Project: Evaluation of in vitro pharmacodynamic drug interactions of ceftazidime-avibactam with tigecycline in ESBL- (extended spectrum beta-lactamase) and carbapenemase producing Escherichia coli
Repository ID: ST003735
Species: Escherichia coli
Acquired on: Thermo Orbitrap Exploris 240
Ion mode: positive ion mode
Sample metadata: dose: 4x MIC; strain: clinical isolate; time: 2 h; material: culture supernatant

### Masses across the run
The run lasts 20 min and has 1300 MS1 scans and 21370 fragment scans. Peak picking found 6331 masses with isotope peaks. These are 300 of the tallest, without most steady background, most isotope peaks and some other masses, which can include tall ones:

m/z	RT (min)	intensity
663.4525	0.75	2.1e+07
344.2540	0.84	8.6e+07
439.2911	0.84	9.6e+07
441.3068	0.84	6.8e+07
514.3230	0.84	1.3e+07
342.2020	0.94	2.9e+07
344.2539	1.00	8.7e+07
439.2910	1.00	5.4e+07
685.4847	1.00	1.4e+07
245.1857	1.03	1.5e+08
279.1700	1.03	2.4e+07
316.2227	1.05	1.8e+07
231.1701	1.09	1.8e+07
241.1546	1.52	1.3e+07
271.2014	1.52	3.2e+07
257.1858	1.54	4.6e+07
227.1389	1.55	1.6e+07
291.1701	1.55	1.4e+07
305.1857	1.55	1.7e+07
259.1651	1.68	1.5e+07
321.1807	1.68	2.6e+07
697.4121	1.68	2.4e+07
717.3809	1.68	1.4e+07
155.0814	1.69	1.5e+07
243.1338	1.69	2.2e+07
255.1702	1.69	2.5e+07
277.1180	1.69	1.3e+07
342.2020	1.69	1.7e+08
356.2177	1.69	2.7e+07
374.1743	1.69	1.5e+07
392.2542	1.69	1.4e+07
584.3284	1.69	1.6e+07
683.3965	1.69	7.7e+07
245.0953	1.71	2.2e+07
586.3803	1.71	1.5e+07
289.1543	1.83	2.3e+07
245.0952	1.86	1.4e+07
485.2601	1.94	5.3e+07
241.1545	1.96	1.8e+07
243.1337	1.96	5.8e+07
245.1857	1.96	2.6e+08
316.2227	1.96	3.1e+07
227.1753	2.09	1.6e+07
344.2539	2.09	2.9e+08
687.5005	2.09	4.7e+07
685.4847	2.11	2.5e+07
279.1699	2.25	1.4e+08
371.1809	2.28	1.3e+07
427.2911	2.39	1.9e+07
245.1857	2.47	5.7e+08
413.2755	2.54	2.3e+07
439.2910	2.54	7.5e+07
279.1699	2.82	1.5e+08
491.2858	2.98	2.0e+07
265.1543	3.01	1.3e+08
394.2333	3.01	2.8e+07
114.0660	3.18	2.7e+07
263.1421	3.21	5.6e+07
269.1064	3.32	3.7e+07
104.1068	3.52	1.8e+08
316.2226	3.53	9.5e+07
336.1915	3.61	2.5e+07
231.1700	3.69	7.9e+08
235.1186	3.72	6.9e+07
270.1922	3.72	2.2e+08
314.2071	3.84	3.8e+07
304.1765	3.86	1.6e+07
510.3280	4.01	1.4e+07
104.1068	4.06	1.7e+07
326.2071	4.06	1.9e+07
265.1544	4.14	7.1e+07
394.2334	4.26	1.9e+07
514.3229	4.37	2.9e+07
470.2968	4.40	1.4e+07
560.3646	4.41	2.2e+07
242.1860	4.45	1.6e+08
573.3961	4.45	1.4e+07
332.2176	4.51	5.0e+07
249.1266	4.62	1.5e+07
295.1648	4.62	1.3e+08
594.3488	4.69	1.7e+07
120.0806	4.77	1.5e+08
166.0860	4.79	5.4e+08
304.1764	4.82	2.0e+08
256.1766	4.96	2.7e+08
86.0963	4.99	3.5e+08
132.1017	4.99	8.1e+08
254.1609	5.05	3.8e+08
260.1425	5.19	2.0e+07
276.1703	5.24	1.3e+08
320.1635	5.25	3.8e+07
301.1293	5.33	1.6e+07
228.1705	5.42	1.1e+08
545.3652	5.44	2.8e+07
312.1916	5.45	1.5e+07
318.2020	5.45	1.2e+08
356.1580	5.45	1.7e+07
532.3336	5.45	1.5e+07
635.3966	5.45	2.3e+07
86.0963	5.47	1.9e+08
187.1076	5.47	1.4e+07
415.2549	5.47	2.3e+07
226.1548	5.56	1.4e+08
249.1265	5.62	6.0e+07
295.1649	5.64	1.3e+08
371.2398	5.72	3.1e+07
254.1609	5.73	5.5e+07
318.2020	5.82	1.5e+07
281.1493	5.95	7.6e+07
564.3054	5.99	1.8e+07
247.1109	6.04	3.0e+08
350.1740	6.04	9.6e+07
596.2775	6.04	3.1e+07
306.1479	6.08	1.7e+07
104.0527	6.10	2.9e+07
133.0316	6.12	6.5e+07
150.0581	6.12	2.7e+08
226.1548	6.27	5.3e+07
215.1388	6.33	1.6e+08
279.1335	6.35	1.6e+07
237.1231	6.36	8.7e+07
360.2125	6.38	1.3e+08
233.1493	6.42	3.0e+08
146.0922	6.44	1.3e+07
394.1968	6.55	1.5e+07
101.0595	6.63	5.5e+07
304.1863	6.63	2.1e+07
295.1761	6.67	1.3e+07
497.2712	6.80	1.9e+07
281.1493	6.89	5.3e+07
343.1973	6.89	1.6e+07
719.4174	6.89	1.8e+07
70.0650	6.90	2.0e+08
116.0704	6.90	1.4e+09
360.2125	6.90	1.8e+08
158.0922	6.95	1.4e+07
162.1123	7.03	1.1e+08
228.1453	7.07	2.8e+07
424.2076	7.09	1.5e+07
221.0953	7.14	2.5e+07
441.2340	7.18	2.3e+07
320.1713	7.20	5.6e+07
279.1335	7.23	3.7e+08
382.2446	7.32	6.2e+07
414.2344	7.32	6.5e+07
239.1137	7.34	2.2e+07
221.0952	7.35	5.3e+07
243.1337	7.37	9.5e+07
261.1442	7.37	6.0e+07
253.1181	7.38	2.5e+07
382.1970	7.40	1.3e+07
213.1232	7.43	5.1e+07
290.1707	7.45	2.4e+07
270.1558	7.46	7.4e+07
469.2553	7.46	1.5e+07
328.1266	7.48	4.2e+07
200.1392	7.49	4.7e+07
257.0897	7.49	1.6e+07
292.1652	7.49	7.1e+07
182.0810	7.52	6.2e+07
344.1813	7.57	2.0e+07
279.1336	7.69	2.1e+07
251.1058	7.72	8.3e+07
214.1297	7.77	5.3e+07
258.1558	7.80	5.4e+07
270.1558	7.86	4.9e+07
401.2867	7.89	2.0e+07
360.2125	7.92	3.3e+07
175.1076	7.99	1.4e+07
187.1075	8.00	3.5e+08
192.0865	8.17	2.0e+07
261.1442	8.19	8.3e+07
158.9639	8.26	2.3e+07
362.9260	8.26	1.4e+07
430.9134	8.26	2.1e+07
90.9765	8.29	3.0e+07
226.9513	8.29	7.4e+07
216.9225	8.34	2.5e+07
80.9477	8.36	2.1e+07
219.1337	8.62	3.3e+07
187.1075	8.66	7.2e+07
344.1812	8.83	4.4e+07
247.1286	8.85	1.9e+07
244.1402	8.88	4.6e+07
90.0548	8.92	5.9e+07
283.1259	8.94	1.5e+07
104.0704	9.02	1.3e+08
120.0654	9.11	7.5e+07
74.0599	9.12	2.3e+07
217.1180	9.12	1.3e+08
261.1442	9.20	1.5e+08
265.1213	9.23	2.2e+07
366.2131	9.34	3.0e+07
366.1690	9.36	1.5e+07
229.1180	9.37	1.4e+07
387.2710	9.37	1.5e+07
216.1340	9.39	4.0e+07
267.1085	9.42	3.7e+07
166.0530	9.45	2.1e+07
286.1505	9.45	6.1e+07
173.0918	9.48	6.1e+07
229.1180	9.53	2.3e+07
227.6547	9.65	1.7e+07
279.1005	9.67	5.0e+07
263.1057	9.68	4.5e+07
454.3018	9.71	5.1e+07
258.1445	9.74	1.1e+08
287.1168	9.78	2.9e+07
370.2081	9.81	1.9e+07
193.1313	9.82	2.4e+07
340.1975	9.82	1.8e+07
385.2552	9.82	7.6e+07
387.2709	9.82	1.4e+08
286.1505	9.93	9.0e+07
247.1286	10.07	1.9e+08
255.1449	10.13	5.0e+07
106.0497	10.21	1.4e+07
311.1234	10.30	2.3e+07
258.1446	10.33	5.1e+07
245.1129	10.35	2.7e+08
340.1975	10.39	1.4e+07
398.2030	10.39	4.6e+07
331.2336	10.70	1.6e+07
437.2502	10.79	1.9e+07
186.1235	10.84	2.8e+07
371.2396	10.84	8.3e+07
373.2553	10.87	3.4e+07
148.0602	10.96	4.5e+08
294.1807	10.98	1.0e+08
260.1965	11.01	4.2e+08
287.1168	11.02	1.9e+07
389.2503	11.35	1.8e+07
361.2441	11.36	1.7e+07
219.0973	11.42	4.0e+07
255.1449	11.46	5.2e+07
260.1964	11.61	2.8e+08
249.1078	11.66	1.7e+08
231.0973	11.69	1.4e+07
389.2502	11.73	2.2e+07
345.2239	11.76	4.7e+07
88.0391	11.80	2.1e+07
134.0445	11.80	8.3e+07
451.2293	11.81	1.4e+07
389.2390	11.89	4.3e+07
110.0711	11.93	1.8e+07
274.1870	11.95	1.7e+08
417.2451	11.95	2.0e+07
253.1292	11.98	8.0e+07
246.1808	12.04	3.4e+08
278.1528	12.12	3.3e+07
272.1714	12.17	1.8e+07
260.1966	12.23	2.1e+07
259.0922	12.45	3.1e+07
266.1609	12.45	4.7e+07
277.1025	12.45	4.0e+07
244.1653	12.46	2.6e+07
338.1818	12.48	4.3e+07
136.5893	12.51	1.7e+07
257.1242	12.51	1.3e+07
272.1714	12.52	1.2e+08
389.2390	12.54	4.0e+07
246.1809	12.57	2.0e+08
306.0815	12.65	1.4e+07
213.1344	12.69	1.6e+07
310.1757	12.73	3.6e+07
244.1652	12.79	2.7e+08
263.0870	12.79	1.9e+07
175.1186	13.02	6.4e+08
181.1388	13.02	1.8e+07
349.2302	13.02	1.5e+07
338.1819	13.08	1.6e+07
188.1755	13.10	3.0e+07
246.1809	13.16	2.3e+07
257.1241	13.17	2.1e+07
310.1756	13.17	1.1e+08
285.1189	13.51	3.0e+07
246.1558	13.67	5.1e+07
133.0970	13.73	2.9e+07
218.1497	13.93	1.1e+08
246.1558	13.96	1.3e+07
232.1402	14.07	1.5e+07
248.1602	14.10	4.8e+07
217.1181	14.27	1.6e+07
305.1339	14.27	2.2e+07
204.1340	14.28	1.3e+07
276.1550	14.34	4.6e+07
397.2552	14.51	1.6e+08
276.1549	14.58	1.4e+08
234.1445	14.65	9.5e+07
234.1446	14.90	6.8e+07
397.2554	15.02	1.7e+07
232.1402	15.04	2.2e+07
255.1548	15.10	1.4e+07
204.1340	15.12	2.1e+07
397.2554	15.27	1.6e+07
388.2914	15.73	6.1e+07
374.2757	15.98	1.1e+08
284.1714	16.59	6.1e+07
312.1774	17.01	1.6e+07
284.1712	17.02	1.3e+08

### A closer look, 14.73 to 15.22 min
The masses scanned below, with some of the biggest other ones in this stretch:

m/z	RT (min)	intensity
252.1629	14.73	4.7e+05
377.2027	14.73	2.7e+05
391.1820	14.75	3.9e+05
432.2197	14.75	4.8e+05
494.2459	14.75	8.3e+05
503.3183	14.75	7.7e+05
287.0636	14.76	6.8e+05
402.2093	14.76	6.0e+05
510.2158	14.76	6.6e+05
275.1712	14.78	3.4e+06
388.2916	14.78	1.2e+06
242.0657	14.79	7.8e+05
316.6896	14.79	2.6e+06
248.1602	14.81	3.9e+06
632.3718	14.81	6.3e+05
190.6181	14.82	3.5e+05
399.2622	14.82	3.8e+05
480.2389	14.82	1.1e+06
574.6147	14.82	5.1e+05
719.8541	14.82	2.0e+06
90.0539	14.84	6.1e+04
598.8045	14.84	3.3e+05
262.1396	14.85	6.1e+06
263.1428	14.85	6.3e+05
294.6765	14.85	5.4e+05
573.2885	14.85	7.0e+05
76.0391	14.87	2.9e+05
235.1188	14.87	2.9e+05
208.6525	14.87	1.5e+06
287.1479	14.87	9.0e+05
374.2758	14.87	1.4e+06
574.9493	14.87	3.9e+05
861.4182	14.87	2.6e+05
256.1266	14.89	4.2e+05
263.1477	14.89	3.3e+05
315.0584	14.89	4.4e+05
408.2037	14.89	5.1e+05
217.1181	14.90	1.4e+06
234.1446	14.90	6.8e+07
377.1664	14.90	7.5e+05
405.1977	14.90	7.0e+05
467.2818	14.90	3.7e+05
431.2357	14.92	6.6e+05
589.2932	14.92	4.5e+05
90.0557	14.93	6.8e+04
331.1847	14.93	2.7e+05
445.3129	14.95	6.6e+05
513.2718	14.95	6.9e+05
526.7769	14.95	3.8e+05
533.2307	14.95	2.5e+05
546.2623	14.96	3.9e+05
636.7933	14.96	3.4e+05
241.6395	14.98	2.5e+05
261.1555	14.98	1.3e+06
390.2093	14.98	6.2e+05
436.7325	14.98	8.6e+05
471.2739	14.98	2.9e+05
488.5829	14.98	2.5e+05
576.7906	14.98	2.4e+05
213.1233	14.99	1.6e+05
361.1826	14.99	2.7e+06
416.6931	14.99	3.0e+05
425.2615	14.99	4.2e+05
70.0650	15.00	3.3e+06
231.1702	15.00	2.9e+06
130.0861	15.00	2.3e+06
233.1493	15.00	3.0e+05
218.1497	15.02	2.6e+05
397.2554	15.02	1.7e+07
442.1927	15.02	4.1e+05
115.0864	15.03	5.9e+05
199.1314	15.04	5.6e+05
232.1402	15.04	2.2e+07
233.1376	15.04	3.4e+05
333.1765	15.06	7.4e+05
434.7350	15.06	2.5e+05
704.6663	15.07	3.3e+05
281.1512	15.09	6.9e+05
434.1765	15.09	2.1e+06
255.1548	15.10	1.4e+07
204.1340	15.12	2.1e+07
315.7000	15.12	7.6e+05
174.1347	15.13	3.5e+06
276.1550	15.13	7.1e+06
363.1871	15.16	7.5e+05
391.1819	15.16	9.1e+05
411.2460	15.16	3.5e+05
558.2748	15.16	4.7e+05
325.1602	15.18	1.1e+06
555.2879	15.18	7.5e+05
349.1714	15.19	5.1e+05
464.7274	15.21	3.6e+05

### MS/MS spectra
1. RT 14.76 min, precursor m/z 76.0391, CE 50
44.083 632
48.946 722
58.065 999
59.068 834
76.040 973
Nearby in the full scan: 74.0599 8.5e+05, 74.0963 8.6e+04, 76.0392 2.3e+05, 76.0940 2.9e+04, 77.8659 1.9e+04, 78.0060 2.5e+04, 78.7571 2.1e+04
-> Best ion formula, uncertain: C2H6NO2+. Much of the strong signal is not assigned to this ion.

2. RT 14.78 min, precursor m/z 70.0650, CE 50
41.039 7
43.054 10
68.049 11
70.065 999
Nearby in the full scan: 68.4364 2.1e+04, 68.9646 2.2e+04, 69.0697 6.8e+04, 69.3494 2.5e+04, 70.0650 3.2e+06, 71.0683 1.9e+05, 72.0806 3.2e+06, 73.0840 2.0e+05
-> The ion is C4H8N+.
Peaks: m/z 41.039 C3H5+; m/z 43.054 C3H7+; m/z 70.065 precursor

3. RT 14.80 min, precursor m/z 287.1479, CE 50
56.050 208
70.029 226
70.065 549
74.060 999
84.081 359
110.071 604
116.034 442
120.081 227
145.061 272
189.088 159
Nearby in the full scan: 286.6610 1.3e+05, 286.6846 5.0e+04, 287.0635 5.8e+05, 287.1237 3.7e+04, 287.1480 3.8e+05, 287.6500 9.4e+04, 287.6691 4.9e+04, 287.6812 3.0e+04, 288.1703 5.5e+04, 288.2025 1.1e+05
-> Low-mass fragments fit 110.071 C5H8N3+, 84.081 C5H10N+, 74.060 C3H8NO+, 70.065 C4H8N+, 70.029 C3H4NO+, 56.050 C3H6N+. The spectrum may be mixed.

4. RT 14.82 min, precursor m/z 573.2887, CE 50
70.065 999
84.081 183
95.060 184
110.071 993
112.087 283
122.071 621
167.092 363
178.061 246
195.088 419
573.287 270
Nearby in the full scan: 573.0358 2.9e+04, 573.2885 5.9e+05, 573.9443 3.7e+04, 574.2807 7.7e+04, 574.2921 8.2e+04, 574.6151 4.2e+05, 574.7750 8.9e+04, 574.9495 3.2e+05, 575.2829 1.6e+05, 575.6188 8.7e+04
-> C25H37N10O6+; most likely C25H36N10O6 as [M+H]+. No structure assigned. Likely class: Polypeptides.
Chance of each structure for C25H36N10O6 [M+H]+: NCC(=O)NC(Cc1cnc[nH]1)C(=O)NC(CCCN=C(N)N)C(=O)NCC(=O)NC(Cc1ccccc1)C(=O)O 0.15; N=C(N)NCCCC(NC(=O)CNC(=O)C(Cc1cnc[nH]1)NC(=O)CN)C(=O)NC(Cc1ccccc1)C(=O)O (in silico) 0.04; not listed 0.81
Peaks: m/z 70.065 C4H8N+; m/z 84.081 C5H10N+; m/z 95.060 C5H7N2+; m/z 110.071 C5H8N3+; m/z 112.087 C5H10N3+; m/z 122.071 C6H8N3+; m/z 178.061 C8H8N3O2+; m/z 195.088 C8H11N4O2+; m/z 573.287 precursor

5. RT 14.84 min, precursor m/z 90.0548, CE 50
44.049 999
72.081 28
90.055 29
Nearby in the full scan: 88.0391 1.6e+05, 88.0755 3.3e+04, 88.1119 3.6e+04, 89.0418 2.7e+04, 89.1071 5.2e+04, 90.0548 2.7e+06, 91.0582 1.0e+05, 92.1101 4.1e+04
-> [M+H]+ of C3H7NO2; best candidate, uncertain: Alanine, CC(N)C(=O)O. Likely class: Carboxylic acids and derivatives.
Chance of each structure for C3H7NO2 [M+H]+: Alanine, CC(N)C(=O)O 0.51; Sarcosine, CNCC(=O)O 0.13; not listed 0.36
Peaks: m/z 44.049 C2H6N+; m/z 90.055 precursor

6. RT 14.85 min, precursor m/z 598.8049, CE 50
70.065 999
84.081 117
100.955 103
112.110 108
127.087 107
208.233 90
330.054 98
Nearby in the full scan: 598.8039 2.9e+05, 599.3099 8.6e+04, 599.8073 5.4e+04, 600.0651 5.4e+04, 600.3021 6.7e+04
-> Low-mass fragments fit 127.087 C6H11N2O+, 84.081 C5H10N+, 70.065 C4H8N+.

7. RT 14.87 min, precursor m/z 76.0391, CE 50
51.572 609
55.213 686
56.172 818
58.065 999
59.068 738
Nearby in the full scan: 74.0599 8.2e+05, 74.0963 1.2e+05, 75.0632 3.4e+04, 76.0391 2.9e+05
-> Best ion formula, uncertain: C2H6NO2+. Much of the strong signal is not assigned to this ion.

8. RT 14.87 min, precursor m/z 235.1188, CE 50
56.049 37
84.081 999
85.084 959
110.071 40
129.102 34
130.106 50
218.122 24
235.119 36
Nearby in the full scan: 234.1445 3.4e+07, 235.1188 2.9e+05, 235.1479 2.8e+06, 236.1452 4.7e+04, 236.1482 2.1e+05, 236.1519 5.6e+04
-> Likely Cyclo(his-pro), O=C1C(Cc2cnc[nH]2)N=C(O)C2CCCN12 (C11H14N4O2, [M+H]+). Likely class: Carboxylic acids and derivatives. This scan alone may not settle the call. The spectrum may be mixed.
Chance of each structure for C11H14N4O2 [M+H]+: Cyclo(his-pro), O=C1C(Cc2cnc[nH]2)N=C(O)C2CCCN12 0.82; not listed 0.18
Peaks: m/z 84.081 C5H10N+; m/z 110.071 C5H8N3+ histidine immonium; m/z 235.119 precursor

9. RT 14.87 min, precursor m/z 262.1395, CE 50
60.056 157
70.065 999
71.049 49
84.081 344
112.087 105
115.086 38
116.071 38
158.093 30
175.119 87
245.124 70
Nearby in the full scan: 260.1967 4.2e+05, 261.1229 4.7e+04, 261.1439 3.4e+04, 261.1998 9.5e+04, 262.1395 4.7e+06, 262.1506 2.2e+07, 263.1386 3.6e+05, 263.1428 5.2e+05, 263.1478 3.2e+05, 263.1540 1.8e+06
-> Tentatively Alpha-Aspartyl-lysine, NCCCCC(NC(=O)C(N)CC(=O)O)C(=O)O or a related isomer (C10H19N3O5, [M+H]+). Likely class: Carboxylic acids and derivatives. The spectrum may be mixed.
Peaks: m/z 70.065 C4H8N+; m/z 71.049 C4H7O+; m/z 84.081 C5H10N+; m/z 112.087 C5H10N3+

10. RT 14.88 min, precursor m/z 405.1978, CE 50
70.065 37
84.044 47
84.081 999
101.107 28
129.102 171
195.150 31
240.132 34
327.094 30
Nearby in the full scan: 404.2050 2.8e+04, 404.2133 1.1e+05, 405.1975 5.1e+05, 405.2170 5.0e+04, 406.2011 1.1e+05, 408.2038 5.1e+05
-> Tentatively Lys-Glu-Glu, NCCCCC(N)C(=O)NC(CCC(=O)O)C(=O)NC(CCC(=O)O)C(=O)O or a related isomer (C16H28N4O8, [M+H]+).
Chance of each structure for C16H28N4O8 [M+H]+: Lys-Glu-Glu, NCCCCC(N)C(=O)NC(CCC(=O)O)C(=O)NC(CCC(=O)O)C(=O)O 0.18; Glu-Lys-Glu, NCCCCC(NC(=O)C(N)CCC(=O)O)C(=O)NC(CCC(=O)O)C(=O)O 0.06; not listed 0.76
Peaks: m/z 84.044 C4H6NO+; m/z 84.081 C5H10N+; m/z 129.102 C6H13N2O+

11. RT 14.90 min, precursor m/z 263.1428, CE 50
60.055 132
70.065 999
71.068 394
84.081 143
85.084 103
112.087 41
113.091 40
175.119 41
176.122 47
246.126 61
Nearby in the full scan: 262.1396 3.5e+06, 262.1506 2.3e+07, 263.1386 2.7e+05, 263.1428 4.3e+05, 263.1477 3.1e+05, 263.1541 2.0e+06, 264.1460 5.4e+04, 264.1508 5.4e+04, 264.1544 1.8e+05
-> C10H20N3O5+; most likely C10H19N3O5 as [M+H]+. No structure assigned. The selected precursor is its M+1 isotope peak. The spectrum may be mixed.

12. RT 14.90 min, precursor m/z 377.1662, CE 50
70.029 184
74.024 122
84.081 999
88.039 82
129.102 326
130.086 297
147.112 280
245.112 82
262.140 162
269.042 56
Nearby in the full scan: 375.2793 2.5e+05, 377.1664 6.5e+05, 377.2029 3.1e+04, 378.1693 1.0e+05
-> Tentatively Lys-Asp-Asp, NCCCCC(N)C(=O)NC(CC(=O)O)C(=O)NC(CC(=O)O)C(=O)O or a related isomer (C14H24N4O8, [M+H]+).
Peaks: m/z 70.029 C3H4NO+; m/z 74.024 C2H4NO2+; m/z 84.081 C5H10N+; m/z 88.039 C3H6NO2+; m/z 129.102 C6H13N2O+; m/z 130.086 C6H12NO2+; m/z 147.112 C6H15N2O2+; m/z 262.140 C10H20N3O5+

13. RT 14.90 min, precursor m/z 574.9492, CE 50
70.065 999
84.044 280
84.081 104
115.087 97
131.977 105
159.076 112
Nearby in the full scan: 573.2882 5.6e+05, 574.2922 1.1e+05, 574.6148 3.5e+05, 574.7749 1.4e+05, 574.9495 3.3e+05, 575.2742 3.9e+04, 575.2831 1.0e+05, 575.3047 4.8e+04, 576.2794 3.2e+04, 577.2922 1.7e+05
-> Low-mass fragments fit 159.076 C6H11N2O3+, 115.087 C5H11N2O+, 84.081 C5H10N+, 84.044 C4H6NO+, 70.065 C4H8N+. The spectrum may be mixed.

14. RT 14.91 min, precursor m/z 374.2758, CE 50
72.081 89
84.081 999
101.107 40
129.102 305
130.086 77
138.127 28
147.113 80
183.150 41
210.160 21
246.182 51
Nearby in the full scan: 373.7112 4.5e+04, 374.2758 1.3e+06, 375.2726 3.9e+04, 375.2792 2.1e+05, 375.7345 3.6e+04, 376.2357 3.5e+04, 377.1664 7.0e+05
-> Tentatively lysylvalyllysine, CC(C)C(NC(=O)C(N)CCCCN)C(=O)NC(CCCCN)C(=O)O or a related isomer (C17H35N5O4, [M+H]+). Likely class: Polypeptides.
Chance of each structure for C17H35N5O4 [M+H]+: lysylvalyllysine, CC(C)C(NC(=O)C(N)CCCCN)C(=O)NC(CCCCN)C(=O)O 0.38; not listed 0.62
Peaks: m/z 72.081 C4H10N+; m/z 84.081 C5H10N+; m/z 129.102 C6H13N2O+; m/z 130.086 C6H12NO2+; m/z 147.113 C6H15N2O2+; m/z 183.150 C10H19N2O+; m/z 246.182 C11H24N3O3+

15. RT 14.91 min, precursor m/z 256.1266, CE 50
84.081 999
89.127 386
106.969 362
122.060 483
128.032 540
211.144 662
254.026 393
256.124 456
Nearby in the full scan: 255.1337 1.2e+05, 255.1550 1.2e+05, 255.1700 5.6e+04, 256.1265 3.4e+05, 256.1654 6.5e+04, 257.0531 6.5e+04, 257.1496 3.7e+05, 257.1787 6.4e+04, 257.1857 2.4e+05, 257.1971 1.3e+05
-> [M+Na]+ of C9H19N3O4; probably Seryl-lysine, NCCCCC(NC(=O)C(N)CO)C(=O)O or a near isomer. Likely class: Carboxylic acids and derivatives. Another ion of the same compound would help confirm this.
Peaks: m/z 84.081 C5H10N+; m/z 122.060 C7H8NO+; m/z 128.032 C3H7NNaO3+; m/z 256.124 precursor

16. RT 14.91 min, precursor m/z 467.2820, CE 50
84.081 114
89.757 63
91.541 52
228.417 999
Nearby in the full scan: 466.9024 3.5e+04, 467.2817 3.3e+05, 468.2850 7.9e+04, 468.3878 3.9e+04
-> The ion is C18H39N6O8+. Another ion of the same compound would help confirm this. Much of the strong signal is not assigned to this ion.

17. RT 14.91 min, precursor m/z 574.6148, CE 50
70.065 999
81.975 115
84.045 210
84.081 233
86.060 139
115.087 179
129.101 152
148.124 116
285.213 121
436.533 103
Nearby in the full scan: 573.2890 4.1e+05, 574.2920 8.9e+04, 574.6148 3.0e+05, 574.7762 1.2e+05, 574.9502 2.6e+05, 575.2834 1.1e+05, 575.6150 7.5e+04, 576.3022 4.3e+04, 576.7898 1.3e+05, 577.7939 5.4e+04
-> Low-mass fragments fit 115.087 C5H11N2O+, 86.060 C4H8NO+, 84.081 C5H10N+, 84.045 C4H6NO+, 70.065 C4H8N+. The spectrum may be mixed.

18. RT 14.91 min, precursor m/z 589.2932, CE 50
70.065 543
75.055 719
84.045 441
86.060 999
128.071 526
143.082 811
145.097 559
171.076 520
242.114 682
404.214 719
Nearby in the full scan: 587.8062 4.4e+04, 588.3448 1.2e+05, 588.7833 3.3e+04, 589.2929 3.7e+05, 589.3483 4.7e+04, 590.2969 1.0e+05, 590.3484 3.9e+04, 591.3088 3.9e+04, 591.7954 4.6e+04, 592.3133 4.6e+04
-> Best ion formula, uncertain: C23H41N8O10+.
Peaks: m/z 70.065 C4H8N+; m/z 75.055 C2H7N2O+; m/z 84.045 C4H6NO+; m/z 86.060 C4H8NO+; m/z 128.071 C6H10NO2+; m/z 143.082 C6H11N2O2+; m/z 145.097 C6H13N2O2+; m/z 171.076 C7H11N2O3+; m/z 404.214 C16H30N5O7+

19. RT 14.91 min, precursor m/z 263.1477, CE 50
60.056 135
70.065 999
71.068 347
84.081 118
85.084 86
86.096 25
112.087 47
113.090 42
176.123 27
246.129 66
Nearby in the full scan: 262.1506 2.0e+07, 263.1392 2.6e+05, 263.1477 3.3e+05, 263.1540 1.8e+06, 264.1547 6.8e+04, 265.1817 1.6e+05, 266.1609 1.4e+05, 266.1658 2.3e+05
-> Low-mass fragments fit 84.081 C5H10N+, 70.065 C4H8N+. The spectrum may be mixed.

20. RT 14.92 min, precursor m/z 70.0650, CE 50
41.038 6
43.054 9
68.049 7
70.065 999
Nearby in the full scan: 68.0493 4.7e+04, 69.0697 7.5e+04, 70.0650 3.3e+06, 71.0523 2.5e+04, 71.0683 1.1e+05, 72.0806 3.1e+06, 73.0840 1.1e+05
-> The ion is C4H8N+. Possibly formed in the source.
Peaks: m/z 41.038 C3H5+; m/z 43.054 C3H7+; m/z 70.065 precursor

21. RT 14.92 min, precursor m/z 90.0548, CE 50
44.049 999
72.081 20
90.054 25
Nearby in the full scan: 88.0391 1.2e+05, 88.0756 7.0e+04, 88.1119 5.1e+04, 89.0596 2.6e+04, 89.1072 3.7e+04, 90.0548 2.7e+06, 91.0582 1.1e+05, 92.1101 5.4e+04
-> [M+H]+ of C3H7NO2; best candidate, uncertain: Alanine, CC(N)C(=O)O. Likely class: Carboxylic acids and derivatives.
Chance of each structure for C3H7NO2 [M+H]+: Alanine, CC(N)C(=O)O 0.51; Sarcosine, CNCC(=O)O 0.13; not listed 0.36
Peaks: m/z 44.049 C2H6N+; m/z 90.054 precursor

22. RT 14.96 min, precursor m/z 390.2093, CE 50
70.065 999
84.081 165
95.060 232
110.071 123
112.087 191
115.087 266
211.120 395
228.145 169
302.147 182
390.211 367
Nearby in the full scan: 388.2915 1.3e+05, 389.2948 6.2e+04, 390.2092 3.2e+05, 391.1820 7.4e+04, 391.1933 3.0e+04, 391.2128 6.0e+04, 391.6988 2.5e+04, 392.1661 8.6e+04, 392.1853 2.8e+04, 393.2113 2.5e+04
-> C14H28N7O6+; most likely C14H27N7O6 as [M+H]+. No structure assigned.
Peaks: m/z 70.065 C4H8N+; m/z 84.081 C5H10N+; m/z 95.060 C5H7N2+; m/z 110.071 C5H8N3+; m/z 112.087 C5H10N3+; m/z 115.087 C5H11N2O+; m/z 228.145 C9H18N5O2+; m/z 390.211 precursor

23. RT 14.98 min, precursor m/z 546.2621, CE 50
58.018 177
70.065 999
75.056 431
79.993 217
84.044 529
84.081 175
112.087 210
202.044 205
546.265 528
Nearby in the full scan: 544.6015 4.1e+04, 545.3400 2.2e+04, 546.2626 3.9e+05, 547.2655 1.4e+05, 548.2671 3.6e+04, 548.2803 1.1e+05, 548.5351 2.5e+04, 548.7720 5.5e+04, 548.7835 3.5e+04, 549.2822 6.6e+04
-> Best ion formula, uncertain: C20H36N9O9+.
Peaks: m/z 70.065 C4H8N+; m/z 75.056 C2H7N2O+; m/z 84.044 C4H6NO+; m/z 84.081 C5H10N+; m/z 112.087 C5H10N3+; m/z 546.265 precursor

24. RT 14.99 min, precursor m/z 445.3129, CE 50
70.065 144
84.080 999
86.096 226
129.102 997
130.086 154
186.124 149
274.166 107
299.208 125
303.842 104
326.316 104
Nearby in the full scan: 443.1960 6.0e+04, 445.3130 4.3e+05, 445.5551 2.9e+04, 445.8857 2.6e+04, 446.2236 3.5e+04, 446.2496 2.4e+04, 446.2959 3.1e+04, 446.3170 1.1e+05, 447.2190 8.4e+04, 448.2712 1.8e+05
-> C20H41N6O5+; most likely C20H40N6O5 as [M+H]+. No structure assigned. Likely class: Polypeptides.
Chance of each structure for C20H40N6O5 [M+H]+: CC(C)CC(NC(=O)CNC(=O)C(N)CCCCN)C(=O)NC(CCCCN)C(=O)O (in silico) 0.06; CC(C)CC(NC(=O)C(CCCCN)NC(=O)CN)C(=O)NC(CCCCN)C(=O)O (in silico) 0.05; not listed 0.89
Peaks: m/z 70.065 C4H8N+; m/z 84.080 C5H10N+; m/z 86.096 C5H12N+; m/z 129.102 C6H13N2O+; m/z 130.086 C6H12NO2+; m/z 186.124 C8H16N3O2+; m/z 274.166 C13H24NO5+; m/z 299.208 C14H27N4O3+; m/z 326.316 C19H40N3O+

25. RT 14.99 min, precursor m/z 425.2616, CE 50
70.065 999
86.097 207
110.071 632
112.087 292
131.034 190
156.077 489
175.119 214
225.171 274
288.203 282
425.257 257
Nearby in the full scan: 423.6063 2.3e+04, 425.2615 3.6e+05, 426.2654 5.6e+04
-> Tentatively CCC(C)C(NC(=O)C(N)CCCN=C(N)N)C(=O)NC(Cc1cnc[nH]1)C(=O)O or a related isomer (C18H32N8O4, [M+H]+). Likely class: Polypeptides.
Peaks: m/z 70.065 C4H8N+; m/z 86.097 C5H12N+; m/z 110.071 C5H8N3+; m/z 112.087 C5H10N3+; m/z 131.034 C5H7O4+; m/z 156.077 C6H10N3O2+; m/z 175.119 C6H15N4O2+; m/z 225.171 C11H21N4O+; m/z 288.203 C12H26N5O3+; m/z 425.257 precursor

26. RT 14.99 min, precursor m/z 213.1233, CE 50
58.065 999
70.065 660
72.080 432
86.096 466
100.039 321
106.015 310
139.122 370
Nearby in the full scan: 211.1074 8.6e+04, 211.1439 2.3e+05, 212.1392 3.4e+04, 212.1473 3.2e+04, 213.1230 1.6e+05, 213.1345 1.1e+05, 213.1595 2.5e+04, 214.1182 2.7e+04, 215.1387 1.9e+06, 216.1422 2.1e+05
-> The ion is C10H17N2O3+.
Peaks: m/z 58.065 C3H8N+; m/z 70.065 C4H8N+; m/z 72.080 C4H10N+; m/z 86.096 C5H12N+; m/z 100.039 C4H6NO2+

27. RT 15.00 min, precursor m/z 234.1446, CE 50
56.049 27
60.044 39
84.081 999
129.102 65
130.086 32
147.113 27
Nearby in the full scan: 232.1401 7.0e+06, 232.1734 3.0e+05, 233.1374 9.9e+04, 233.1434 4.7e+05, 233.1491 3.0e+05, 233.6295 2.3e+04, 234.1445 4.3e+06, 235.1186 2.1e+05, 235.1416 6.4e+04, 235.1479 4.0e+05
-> Comes out with scan 15, and the two masses fit one molecule, C9H19N3O4, as [M+Na]+ there and [M+H]+ here. [M+H]+ of C9H19N3O4; probably Seryl-lysine, NCCCCC(NC(=O)C(N)CO)C(=O)O or a near isomer. Likely class: Carboxylic acids and derivatives.
Peaks: m/z 84.081 C5H10N+; m/z 129.102 C6H13N2O+

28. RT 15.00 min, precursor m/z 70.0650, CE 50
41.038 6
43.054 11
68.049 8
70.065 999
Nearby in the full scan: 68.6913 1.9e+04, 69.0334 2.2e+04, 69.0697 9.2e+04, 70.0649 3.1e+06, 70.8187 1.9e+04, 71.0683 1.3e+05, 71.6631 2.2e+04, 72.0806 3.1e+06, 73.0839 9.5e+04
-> The ion is C4H8N+.
Peaks: m/z 41.038 C3H5+; m/z 43.054 C3H7+; m/z 70.065 precursor

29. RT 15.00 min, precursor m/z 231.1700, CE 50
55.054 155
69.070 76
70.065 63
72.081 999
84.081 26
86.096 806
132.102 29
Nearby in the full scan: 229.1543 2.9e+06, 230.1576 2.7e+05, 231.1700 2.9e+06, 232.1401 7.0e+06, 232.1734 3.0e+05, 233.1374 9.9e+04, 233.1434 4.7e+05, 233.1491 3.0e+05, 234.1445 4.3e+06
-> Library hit: ValylIsoleucine; C11H22N2O3; [M+H]+; CCC(C)C(NC(=O)C(N)C(C)C)C(=O)O. A positional isomer or stereoisomer could give the same spectrum. Class: Organic acids and derivatives / Carboxylic acids and derivatives.
Peaks: m/z 55.054 C4H7+; m/z 70.065 C4H8N+; m/z 72.081 C4H10N+; m/z 84.081 C5H10N+; m/z 86.096 C5H12N+; m/z 132.102 C6H14NO2+

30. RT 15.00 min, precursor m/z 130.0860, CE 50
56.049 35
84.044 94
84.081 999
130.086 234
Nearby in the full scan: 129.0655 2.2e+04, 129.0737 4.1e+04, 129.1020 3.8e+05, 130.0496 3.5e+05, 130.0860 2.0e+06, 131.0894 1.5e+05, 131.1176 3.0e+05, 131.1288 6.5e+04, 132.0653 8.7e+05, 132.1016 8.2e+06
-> The ion is C6H12NO2+. Likely class: Carboxylic acids and derivatives. Possibly formed in the source.
Peaks: m/z 84.044 C4H6NO+; m/z 84.081 C5H10N+; m/z 130.086 precursor

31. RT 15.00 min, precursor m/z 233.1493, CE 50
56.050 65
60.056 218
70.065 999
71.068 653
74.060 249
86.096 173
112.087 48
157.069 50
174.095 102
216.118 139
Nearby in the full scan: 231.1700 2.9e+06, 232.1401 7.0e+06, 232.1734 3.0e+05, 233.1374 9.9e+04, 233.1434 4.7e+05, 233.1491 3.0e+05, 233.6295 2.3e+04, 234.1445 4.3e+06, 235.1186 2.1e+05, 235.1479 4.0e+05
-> C10H21N2O4+; most likely C10H20N2O4 as [M+H]+. No structure assigned. Likely class: Carboxylic acids and derivatives.
Peaks: m/z 56.050 C3H6N+; m/z 70.065 C4H8N+; m/z 74.060 C3H8NO+; m/z 86.096 C5H12N+

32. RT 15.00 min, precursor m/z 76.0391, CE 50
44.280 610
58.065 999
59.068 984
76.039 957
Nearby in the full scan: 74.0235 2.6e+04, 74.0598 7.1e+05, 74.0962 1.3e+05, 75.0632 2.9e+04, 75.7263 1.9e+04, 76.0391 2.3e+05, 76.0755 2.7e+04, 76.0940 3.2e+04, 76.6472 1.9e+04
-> Best ion formula, uncertain: C2H6NO2+. Much of the strong signal is not assigned to this ion.

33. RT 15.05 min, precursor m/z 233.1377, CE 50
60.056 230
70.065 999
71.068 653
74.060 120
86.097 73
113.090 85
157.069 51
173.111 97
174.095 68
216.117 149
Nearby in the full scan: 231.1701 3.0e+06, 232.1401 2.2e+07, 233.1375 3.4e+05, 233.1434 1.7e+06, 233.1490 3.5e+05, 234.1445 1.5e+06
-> Low-mass fragments fit 86.097 C5H12N+, 74.060 C3H8NO+, 70.065 C4H8N+. The spectrum may be mixed.

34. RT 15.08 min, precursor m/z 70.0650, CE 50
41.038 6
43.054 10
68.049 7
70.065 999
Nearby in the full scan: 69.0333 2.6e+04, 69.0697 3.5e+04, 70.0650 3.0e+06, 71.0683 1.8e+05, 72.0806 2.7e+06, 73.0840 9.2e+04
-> The ion is C4H8N+.
Peaks: m/z 41.038 C3H5+; m/z 43.054 C3H7+; m/z 70.065 precursor

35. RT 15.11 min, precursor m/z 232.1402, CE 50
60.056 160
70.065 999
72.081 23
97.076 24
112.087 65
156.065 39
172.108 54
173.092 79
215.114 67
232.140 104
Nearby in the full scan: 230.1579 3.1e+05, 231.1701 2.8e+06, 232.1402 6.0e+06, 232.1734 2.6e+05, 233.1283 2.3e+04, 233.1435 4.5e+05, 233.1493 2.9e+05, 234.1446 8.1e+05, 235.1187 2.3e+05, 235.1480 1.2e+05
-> Tentatively Arginylglycine, N=C(N)NCCCC(N)C(=O)NCC(=O)O or a related isomer (C8H17N5O3, [M+H]+). Likely class: Carboxylic acids and derivatives.
Peaks: m/z 70.065 C4H8N+; m/z 112.087 C5H10N3+; m/z 172.108 C7H14N3O2+; m/z 173.092 C7H13N2O3+; m/z 215.114 C8H15N4O3+; m/z 232.140 precursor

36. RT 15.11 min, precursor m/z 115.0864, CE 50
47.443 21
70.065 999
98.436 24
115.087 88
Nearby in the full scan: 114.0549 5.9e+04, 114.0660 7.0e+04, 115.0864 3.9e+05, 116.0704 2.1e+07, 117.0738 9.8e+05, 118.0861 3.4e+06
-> C5H11N2O+; most likely C5H10N2O as [M+H]+. No structure assigned. Likely class: Carboxylic acids and derivatives. This scan alone may not settle the call.
Chance of each structure for C5H10N2O [M+H]+: prolinamide, NC(=O)C1CCCN1 0.29; 3-aminopiperidin-2-one, NC1CCCNC1=O 0.03; not listed 0.68
Peaks: m/z 70.065 C4H8N+; m/z 115.087 precursor

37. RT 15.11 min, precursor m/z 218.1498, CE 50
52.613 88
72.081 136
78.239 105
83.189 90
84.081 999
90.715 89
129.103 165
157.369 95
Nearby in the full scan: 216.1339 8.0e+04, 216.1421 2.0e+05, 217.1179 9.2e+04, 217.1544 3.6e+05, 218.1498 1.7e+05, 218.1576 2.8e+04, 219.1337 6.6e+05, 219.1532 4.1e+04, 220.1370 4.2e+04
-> The ion is C9H20N3O3+. Likely class: Carboxylic acids and derivatives.
Peaks: m/z 72.081 C4H10N+; m/z 84.081 C5H10N+; m/z 129.103 C6H13N2O+

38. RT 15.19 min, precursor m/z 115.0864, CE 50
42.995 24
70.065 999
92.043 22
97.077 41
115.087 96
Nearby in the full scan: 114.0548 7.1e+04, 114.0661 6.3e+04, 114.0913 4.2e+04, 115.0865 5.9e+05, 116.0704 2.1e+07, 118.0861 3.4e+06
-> C5H11N2O+; most likely C5H10N2O as [M+H]+. No structure assigned. Likely class: Carboxylic acids and derivatives.
Chance of each structure: 3-aminopiperidin-2-one, NC1CCCNC1=O as [M+H]+ 0.28; Ornithine, NCCCC(N)C(=O)O as [M+H-H2O]+ 0.18; not listed 0.54
Peaks: m/z 70.065 C4H8N+; m/z 97.077 C5H9N2+; m/z 115.087 precursor

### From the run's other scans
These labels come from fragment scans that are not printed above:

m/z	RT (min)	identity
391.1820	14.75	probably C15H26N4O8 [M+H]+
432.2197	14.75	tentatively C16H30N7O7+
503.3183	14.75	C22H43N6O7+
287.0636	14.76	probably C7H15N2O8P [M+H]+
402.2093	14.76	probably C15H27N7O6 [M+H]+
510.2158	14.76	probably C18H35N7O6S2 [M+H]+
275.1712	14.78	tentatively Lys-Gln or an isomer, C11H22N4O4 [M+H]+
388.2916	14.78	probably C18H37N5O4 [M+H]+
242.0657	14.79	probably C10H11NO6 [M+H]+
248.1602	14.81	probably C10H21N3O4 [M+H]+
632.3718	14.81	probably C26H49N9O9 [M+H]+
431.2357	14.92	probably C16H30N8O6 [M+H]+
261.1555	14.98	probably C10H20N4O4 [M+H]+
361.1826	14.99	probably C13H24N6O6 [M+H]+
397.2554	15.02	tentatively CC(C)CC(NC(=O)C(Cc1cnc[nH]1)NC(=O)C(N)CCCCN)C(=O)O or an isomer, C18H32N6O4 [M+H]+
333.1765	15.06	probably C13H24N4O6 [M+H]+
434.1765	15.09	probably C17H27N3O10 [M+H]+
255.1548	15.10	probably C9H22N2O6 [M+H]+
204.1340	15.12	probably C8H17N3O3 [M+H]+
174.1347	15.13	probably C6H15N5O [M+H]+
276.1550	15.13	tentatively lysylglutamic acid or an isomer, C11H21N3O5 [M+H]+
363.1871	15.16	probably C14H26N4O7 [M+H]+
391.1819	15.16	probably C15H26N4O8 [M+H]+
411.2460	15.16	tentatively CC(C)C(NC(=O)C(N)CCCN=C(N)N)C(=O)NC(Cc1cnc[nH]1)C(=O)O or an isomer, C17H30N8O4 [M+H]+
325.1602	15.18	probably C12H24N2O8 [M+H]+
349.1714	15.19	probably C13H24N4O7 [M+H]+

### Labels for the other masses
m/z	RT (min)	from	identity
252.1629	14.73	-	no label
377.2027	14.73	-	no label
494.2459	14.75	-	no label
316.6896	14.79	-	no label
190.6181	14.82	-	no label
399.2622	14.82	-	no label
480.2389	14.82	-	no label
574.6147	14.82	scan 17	no label
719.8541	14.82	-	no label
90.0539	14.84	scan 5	tentatively Alanine, C3H7NO2 [M+H]+
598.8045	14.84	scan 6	no label
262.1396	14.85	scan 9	tentatively Alpha-Aspartyl-lysine or an isomer, C10H19N3O5 [M+H]+ (the spectrum may be mixed)
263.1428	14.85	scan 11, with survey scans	probably an isotope peak of 262.1396
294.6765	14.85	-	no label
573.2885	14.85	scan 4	probably C25H36N10O6 [M+H]+
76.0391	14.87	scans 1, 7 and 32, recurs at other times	tentatively C2H6NO2+ (the spectrum may be mixed) (perhaps background, or a peak's tail)
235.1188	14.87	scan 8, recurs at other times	likely Cyclo(his-pro), C11H14N4O2 [M+H]+ (the spectrum may be mixed) (perhaps background, or a peak's tail)
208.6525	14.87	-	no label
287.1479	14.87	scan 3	no label
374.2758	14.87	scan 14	tentatively lysylvalyllysine or an isomer, C17H35N5O4 [M+H]+
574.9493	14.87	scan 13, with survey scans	probably an isotope peak of 574.6147
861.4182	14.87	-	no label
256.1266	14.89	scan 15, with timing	probably [M+Na]+ of the molecule that gives 234.1446 (likely Seryl-lysine or an isomer)
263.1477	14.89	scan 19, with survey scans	probably an isotope peak of 262.1506
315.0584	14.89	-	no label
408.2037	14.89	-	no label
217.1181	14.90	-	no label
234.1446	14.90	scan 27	likely Seryl-lysine or an isomer, C9H19N3O4 [M+H]+
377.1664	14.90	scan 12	tentatively Lys-Asp-Asp or an isomer, C14H24N4O8 [M+H]+
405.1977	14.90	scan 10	tentatively Lys-Glu-Glu or an isomer, C16H28N4O8 [M+H]+
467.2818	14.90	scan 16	probably C18H39N6O8+ (the spectrum may be mixed)
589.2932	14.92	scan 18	tentatively C23H41N8O10+
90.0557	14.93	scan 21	tentatively Alanine, C3H7NO2 [M+H]+
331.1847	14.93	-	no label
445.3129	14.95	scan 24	probably C20H40N6O5 [M+H]+
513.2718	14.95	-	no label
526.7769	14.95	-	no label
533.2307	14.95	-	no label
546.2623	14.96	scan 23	tentatively C20H36N9O9+
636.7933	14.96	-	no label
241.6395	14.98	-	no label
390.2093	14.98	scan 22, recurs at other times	probably C14H27N7O6 [M+H]+ (perhaps background, or a peak's tail)
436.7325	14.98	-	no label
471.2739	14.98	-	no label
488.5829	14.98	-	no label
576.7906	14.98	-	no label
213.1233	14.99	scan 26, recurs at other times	C10H17N2O3+ (perhaps background, or a peak's tail)
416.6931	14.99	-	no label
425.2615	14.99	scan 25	tentatively CCC(C)C(NC(=O)C(N)CCCN=C(N)N)C(=O)NC(Cc1cnc[nH]1)C(=O)O or an isomer, C18H32N8O4 [M+H]+
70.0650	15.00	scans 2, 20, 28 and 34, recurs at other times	C4H8N+ (perhaps background, or a peak's tail)
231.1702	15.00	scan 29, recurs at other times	putatively ValylIsoleucine or an isomer, C11H22N2O3 [M+H]+ (perhaps background, or a peak's tail)
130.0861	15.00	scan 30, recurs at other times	C6H12NO2+ (perhaps background, or a peak's tail)
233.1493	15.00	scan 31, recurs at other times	probably C10H20N2O4 [M+H]+ (perhaps background, or a peak's tail)
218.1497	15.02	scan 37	C9H20N3O3+
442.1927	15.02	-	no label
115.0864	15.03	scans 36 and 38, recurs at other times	probably C5H10N2O [M+H]+ (perhaps background, or a peak's tail)
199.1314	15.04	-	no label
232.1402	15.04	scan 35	tentatively Arginylglycine or an isomer, C8H17N5O3 [M+H]+
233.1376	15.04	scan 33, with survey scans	probably an isotope peak of 232.1402
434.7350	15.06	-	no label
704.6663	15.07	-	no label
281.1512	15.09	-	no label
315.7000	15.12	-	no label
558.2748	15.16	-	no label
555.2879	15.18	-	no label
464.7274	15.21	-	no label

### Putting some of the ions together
- At 14.90 min, 2 masses probably come from one molecule, likely Seryl-lysine or an isomer (C9H19N3O4): 234.1446 [M+H]+ and 256.1266 [M+Na]+.